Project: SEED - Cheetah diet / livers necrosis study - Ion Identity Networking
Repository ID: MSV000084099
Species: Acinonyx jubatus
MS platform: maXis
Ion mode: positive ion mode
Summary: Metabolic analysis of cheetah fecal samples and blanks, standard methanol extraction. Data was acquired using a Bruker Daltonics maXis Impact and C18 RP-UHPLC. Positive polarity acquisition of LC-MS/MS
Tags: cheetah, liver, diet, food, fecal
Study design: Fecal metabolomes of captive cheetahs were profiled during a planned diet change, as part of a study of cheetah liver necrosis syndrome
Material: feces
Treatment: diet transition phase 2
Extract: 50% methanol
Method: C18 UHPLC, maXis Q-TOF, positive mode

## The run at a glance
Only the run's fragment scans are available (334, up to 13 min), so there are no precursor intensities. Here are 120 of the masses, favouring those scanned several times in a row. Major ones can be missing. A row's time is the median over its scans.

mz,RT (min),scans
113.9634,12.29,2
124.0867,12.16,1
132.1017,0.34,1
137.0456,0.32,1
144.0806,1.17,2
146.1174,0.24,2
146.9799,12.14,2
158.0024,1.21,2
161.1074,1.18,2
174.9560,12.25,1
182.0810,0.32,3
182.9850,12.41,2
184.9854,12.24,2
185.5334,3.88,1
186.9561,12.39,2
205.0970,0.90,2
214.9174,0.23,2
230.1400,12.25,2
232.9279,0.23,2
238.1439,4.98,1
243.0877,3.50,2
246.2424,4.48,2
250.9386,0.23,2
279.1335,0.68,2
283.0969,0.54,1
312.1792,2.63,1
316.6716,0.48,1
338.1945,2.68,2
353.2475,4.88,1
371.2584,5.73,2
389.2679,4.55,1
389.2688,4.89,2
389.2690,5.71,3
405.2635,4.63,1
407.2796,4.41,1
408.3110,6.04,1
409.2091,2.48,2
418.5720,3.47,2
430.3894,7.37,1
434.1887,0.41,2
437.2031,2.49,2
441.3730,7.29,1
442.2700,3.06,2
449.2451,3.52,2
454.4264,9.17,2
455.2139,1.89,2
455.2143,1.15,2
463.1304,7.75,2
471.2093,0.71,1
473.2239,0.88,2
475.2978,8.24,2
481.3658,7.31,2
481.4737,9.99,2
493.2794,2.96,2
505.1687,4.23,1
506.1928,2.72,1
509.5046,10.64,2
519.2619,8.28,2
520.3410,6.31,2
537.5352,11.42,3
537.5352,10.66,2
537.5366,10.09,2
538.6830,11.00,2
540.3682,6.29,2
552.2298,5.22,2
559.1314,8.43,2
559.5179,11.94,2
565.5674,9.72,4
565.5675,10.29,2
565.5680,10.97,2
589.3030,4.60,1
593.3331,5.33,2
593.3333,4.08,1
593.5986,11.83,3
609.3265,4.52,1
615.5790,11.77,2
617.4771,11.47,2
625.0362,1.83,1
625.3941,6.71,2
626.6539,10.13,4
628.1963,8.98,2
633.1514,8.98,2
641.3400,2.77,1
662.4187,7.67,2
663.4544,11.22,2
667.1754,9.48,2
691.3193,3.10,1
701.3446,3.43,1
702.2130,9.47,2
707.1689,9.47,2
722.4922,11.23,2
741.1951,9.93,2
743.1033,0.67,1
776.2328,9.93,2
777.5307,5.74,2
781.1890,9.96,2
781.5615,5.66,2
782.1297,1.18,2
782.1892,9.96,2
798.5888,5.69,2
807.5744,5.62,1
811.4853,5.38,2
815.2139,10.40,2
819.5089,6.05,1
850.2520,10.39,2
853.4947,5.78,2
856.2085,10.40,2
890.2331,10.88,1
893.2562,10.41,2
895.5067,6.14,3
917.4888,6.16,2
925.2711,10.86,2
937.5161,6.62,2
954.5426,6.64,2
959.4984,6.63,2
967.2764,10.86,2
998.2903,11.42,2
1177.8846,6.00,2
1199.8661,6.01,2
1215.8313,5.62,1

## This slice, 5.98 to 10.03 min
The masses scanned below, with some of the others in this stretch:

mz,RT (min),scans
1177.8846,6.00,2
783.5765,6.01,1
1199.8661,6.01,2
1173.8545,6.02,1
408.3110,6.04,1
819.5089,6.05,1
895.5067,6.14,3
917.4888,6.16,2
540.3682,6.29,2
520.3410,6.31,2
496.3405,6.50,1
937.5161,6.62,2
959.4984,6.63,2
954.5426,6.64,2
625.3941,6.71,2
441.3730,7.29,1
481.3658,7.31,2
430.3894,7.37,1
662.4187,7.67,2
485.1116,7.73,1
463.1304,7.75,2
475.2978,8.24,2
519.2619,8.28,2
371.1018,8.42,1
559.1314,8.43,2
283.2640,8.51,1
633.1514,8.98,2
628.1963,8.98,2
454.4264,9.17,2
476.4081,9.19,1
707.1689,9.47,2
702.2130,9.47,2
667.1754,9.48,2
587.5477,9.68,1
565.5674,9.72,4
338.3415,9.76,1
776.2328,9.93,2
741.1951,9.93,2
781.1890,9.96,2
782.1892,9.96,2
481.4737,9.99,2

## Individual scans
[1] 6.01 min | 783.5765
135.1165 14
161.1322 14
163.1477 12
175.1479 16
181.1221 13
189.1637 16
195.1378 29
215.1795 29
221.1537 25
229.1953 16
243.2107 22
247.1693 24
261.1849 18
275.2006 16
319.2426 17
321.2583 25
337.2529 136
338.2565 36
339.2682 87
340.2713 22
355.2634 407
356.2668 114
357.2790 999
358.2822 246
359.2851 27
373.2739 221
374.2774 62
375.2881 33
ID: [M+H]+ of C48H78O8; a weak lead is CC(CCC(=O)O)C1CCC2C3C(O)CC4CC(OC(=O)CCC(C)C5CCC6C7C(O)CC8CC(O)CCC8(C)C7CC(O)C56C)CCC4(C)C3CCC12C or something close to it. Confidence 0.52.
Assigned peaks: 373.2739 = C24H37O3+ | 357.2790 = C24H37O2+ | 355.2634 = C24H35O2+ | 339.2682 = C24H35O+ | 337.2529 = C24H33O+
Candidates for C48H78O8 [M+H]+, with the chance of each: CC(CCC(=O)O)C1CCC2C3C(O)CC4CC(OC(=O)CCC(C)C5CCC6C7C(O)CC8CC(O)CCC8(C)C7CC(O)C56C)CCC4(C)C3CCC12C 0.38 | CC(CCC(=O)OC1CCC2(C)C(C1)CC(O)C1C2CC(O)C2(C)C(C(C)CCC(=O)O)CCC12)C1CCC2C3CCC4CC(O)CCC4(C)C3CC(O)C12C 0.10 | CC(CCC(=O)OC1CCC2(C)C(C1)CC(O)C1C2CC(O)C2(C)C(C(C)CCC(=O)O)CCC12)C1CCC2C3C(O)CC4CC(O)CCC4(C)C3CCC12C 0.07 | not listed 0.45

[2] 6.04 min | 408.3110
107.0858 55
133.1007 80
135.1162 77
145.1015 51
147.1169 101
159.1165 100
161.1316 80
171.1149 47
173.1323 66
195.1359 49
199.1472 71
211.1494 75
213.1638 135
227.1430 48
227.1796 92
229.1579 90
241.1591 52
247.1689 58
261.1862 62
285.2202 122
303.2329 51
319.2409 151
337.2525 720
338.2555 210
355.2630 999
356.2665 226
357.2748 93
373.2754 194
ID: [M+NH4]+ of C24H38O4; a weak lead is 7alpha-hydroxy-3-oxo-5beta-cholan-24-oate, CC(CCC(=O)O)C1CCC2C3C(O)CC4CC(=O)CCC4(C)C3CCC12C or something close to it. Confidence 0.67.
Assigned peaks: 355.2630 = C24H35O2+ | 337.2525 = C24H33O+ | 319.2409 = C24H31+ | 247.1689 = C16H23O2+ | 213.1638 = C16H21+ | 199.1472 = C15H19+ | 173.1323 = C13H17+ | 161.1316 = C12H17+ | 159.1165 = C12H15+ | 147.1169 = C11H15+ | 145.1015 = C11H13+ | 135.1162 = C10H15+ | 133.1007 = C10H13+ | 107.0858 = C8H11+
Candidates for C24H38O4 [M+NH4]+, with the chance of each: 7alpha-hydroxy-3-oxo-5beta-cholan-24-oate, CC(CCC(=O)O)C1CCC2C3C(O)CC4CC(=O)CCC4(C)C3CCC12C 0.40 | 12alpha-hydroxy-3-oxo-5beta-cholan-24-oate, CC(CCC(=O)O)C1CCC2C3CCC4CC(=O)CCC4(C)C3CC(O)C12C 0.24 | 3beta-Hydroxy-11-oxo-5beta-cholan-24-oic Acid, CC(CCC(=O)O)C1CCC2C3CCC4CC(O)CCC4(C)C3C(=O)CC12C 0.06 | CC(CCC(=O)O)C1CCC2C3CC(=O)C4CC(O)CCC4(C)C3CCC12C 0.05 | not listed 0.25

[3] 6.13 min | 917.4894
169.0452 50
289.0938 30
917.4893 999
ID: Tentative composition C47H74NaO16+. A better scan would help confirm this.

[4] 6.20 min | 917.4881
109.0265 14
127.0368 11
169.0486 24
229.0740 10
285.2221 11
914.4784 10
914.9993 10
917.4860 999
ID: Tentative composition C47H74NaO16+. A better scan would help confirm this. Confidence 0.78.
Assigned peaks: 917.4860 = C47H74NaO16+ (precursor) | 169.0486 = C8H9O4+ | 127.0368 = C4H8NaO3+ | 109.0265 = C4H6NaO2+

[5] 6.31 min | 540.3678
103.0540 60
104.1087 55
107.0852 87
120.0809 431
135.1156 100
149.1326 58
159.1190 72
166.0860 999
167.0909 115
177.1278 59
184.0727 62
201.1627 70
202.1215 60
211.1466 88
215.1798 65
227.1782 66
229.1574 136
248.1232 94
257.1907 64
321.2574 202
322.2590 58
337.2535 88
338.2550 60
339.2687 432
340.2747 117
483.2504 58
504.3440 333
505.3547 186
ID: [M+H]+ of C33H49NO5, probably Phe-DCA, CC(CCC(=O)NC(Cc1ccccc1)C(=O)O)C1CCC2C3CCC4CC(O)CCC4(C)C3CC(O)C12C. Confidence 0.71. Class: Steroids and steroid derivatives.
Assigned peaks: 505.3547 = C33H47NO3+• | 339.2687 = C24H35O+ | 321.2574 = C24H33+ | 227.1782 = C17H23+ | 215.1798 = C16H23+ | 202.1215 = C13H16NO+ | 201.1627 = C15H21+ | 177.1278 = C12H17O+ | 166.0860 = C9H12NO2+ (piece *NC(Cc1ccccc1)C(=O)O) | 149.1326 = C11H17+ | 120.0809 = C8H10N+ phenylalanine immonium | 107.0852 = C8H11+ | 103.0540 = C8H7+
Candidates for C33H49NO5 [M+H]+, with the chance of each: Phe-DCA, CC(CCC(=O)NC(Cc1ccccc1)C(=O)O)C1CCC2C3CCC4CC(O)CCC4(C)C3CC(O)C12C 0.71 | Phenylalanine conjugated chenodeoxycholic acid, CC(CCC(=O)NC(Cc1ccccc1)C(=O)O)C1CCC2C3C(O)CC4CC(O)CCC4(C)C3CCC12C 0.04 | not listed 0.25

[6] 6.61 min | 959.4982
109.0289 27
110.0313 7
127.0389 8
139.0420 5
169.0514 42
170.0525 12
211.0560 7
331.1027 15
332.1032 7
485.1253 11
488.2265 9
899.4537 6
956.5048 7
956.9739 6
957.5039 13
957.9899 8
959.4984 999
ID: Tentative composition C49H76NaO17+. A better scan would help confirm this.

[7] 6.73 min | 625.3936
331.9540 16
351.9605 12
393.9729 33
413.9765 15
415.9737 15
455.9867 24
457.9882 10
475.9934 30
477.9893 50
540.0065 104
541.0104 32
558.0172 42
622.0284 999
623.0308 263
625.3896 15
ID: Tentative composition C34H57O10+. The call may need more than this one scan. Some main peaks are unassigned, so the spectrum may be mixed.

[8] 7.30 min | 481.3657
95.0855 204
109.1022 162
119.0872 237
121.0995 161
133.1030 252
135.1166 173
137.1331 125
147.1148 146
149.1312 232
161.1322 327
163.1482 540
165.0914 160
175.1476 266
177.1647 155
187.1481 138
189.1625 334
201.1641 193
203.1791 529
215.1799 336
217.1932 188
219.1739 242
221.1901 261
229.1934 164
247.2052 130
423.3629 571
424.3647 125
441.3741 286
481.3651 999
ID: Likely formula C30H50O3 ([M+Na]+, ion C30H50NaO3+). Confidence 0.85.
Assigned peaks: 481.3651 = C30H50NaO3+ (precursor) | 423.3629 = C30H47O+ | 247.2052 = C17H27O+ | 221.1901 = C15H25O+ | 219.1739 = C15H23O+ | 215.1799 = C16H23+ | 203.1791 = C15H23+ | 201.1641 = C15H21+ | 187.1481 = C14H19+ | 175.1476 = C13H19+ | 165.0914 = C10H13O2+ | 163.1482 = C12H19+ | 161.1322 = C12H17+ | 137.1331 = C10H17+ | 135.1166 = C10H15+ | 95.0855 = C7H11+

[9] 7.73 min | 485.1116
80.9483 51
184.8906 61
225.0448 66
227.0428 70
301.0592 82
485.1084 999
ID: Likely siloxane background ion. A better scan would help confirm this. Confidence 0.93.

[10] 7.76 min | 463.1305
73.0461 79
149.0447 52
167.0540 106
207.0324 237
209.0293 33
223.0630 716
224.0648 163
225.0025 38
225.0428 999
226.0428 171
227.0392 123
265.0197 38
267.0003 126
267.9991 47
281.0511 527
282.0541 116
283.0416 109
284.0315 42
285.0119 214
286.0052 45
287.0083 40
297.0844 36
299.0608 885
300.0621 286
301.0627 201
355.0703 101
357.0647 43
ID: Fragments with one fitting formula: 149.0447 C5H9O5+. Formula: undetermined. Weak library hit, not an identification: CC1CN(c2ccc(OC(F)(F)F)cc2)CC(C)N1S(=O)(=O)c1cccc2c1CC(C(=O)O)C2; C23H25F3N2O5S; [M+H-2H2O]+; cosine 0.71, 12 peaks.

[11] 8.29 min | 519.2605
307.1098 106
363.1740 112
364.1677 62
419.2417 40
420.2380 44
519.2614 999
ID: Tentative composition C32H36N2NaO3+. Another ion of the same compound would help confirm this. Confidence 0.75.
Assigned peaks: 519.2614 = C32H36N2NaO3+ (precursor) | 364.1677 = C24H23NNaO+ | 363.1740 = C27H23O+ | 307.1098 = C21H16NaO+

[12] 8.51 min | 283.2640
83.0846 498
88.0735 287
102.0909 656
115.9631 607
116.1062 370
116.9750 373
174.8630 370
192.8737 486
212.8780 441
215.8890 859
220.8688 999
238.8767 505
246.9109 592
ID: Tentative composition C18H35O2+. A better scan would help confirm this. Some main peaks are unassigned, so the spectrum may be mixed.

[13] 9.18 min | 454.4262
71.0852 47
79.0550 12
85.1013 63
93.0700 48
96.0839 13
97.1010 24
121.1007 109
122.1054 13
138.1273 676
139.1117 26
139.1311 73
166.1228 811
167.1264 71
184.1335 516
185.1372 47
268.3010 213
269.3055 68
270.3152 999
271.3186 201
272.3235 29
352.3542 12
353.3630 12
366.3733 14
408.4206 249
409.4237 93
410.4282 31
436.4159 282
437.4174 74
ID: [M+H]+ of C28H55NO3; a weak lead is 10-(octadecylamino)-10-oxodecanoic acid, CCCCCCCCCCCCCCCCCCNC(=O)CCCCCCCCC(=O)O or something close to it. Confidence 0.69.
Assigned peaks: 408.4206 = C27H54NO+ | 270.3152 = C18H40N+ | 184.1335 = C10H18NO2+ | 166.1228 = C10H16NO+ | 138.1273 = C9H16N+ | 121.1007 = C9H13+ | 93.0700 = C7H9+ | 85.1013 = C6H13+ | 71.0852 = C5H11+

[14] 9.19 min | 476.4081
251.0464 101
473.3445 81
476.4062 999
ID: Comes out with scan 13, and together they fit one molecule, C28H55NO3, as [M+H]+ there and [M+Na]+ here. The ion is then C28H55NNaO3+.

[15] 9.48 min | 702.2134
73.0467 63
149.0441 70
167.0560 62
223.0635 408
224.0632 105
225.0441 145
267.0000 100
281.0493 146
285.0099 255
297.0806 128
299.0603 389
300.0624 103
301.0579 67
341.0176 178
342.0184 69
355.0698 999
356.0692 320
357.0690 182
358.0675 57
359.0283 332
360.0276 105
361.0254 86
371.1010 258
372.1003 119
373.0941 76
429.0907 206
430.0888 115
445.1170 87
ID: Fragments with one fitting formula: 167.0560 C6H7N4O2+, 149.0441 C5H9O5+. Formula: undetermined. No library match.

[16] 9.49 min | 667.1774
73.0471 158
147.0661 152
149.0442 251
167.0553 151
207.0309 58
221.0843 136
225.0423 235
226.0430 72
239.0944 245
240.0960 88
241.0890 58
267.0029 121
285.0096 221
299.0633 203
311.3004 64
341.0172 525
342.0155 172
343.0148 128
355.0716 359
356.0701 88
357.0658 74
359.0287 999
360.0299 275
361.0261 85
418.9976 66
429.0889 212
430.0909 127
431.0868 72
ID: Likely siloxane background ion. Confidence 0.95.

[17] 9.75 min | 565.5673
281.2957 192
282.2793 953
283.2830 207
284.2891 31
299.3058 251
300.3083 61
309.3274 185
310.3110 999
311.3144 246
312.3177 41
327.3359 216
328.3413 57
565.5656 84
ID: [M+H]+ of C36H72N2O2; probably N-[2-(hexadecanoylamino)ethyl]octadecanamide, CCCCCCCCCCCCCCCCCC(=O)NCCNC(=O)CCCCCCCCCCCCCCC or a near isomer. Confidence 0.73.
Assigned peaks: 565.5656 = C36H73N2O2+ (precursor) | 327.3359 = C20H43N2O+ | 310.3110 = C20H40NO+ | 299.3058 = C18H39N2O+ | 282.2793 = C18H36NO+ | 281.2957 = C18H37N2+

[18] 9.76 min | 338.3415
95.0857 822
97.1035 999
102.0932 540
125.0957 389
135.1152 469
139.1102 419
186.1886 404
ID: Tentative composition C22H44NO+. Some main peaks are unassigned, so the spectrum may be mixed.

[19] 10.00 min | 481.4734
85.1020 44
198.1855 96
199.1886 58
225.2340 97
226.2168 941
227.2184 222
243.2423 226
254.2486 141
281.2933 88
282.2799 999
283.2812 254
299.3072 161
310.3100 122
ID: Likely formula C30H60N2O2 ([M+H]+, ion C30H61N2O2+).

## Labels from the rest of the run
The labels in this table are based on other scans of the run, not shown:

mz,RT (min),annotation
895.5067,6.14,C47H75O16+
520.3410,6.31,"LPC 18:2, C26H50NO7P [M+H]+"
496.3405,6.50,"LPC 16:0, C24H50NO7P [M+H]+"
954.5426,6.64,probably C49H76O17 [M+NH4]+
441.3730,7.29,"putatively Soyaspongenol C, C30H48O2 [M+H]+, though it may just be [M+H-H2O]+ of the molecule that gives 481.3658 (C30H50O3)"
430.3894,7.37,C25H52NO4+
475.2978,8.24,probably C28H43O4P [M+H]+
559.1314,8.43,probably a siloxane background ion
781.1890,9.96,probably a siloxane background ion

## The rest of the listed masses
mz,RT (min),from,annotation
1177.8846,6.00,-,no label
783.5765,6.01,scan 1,"tentatively CC(CCC(=O)O)C1CCC2C3C(O)CC4CC(OC(=O)CCC(C)C5CCC6C7C(O)CC8CC(O)CCC8(C)C7CC(O)C56C)CCC4(C)C3CCC12C or an isomer, C48H78O8 [M+H]+"
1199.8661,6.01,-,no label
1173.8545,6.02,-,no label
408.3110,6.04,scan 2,"tentatively 7alpha-hydroxy-3-oxo-5beta-cholan-24-oate or an isomer, C24H38O4 [M+NH4]+"
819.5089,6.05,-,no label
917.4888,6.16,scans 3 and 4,tentatively C47H74NaO16+
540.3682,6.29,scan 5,"likely Phe-DCA, C33H49NO5 [M+H]+"
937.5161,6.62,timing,probably [M+H]+ of the molecule that gives 954.5426 (C49H76O17)
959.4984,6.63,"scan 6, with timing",probably [M+Na]+ of the molecule that gives 954.5426 (C49H76O17)
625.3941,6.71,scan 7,tentatively C34H57O10+ (the spectrum may be mixed)
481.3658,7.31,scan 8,probably C30H50O3 [M+Na]+
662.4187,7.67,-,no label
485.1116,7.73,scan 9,probably a siloxane background ion
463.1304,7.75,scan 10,no label
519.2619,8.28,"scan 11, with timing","tentatively C32H36N2NaO3+, though it may just be [M+2Na-H]+ of the molecule that gives 475.2978 (C28H43O4P)"
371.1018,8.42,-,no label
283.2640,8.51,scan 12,tentatively C18H35O2+ (the spectrum may be mixed)
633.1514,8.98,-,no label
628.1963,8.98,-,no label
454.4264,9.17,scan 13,"tentatively 10-(octadecylamino)-10-oxodecanoic acid or an isomer, C28H55NO3 [M+H]+, usually a lab contaminant"
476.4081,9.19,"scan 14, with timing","probably [M+Na]+ of the molecule that gives 454.4264 (tentatively 10-(octadecylamino)-10-oxodecanoic acid or an isomer), usually a lab contaminant"
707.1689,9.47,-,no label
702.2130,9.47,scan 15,no label
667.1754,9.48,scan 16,probably a siloxane background ion
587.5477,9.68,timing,"probably [M+Na]+ of the molecule that gives 565.5674 (likely N-[2-(hexadecanoylamino)ethyl]octadecanamide or an isomer), usually a lab contaminant"
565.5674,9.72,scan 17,"likely N-[2-(hexadecanoylamino)ethyl]octadecanamide or an isomer, C36H72N2O2 [M+H]+, usually a lab contaminant"
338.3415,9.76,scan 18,tentatively C22H44NO+ (the spectrum may be mixed)
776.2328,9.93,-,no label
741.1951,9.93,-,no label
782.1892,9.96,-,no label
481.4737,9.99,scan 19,probably C30H60N2O2 [M+H]+

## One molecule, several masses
- At 6.64 min, 3 masses probably come from one molecule, C49H76O17: 954.5426 [M+NH4]+, 937.5161 [M+H]+ and 959.4984 [M+Na]+.
- At 9.17 min, 2 masses probably come from one molecule, tentatively 10-(octadecylamino)-10-oxodecanoic acid or an isomer (C28H55NO3), usually a lab contaminant: 454.4264 [M+H]+ and 476.4081 [M+Na]+.
- At 9.72 min, 2 masses probably come from one molecule, likely N-[2-(hexadecanoylamino)ethyl]octadecanamide or an isomer (C36H72N2O2), usually a lab contaminant: 565.5674 [M+H]+ and 587.5477 [M+Na]+.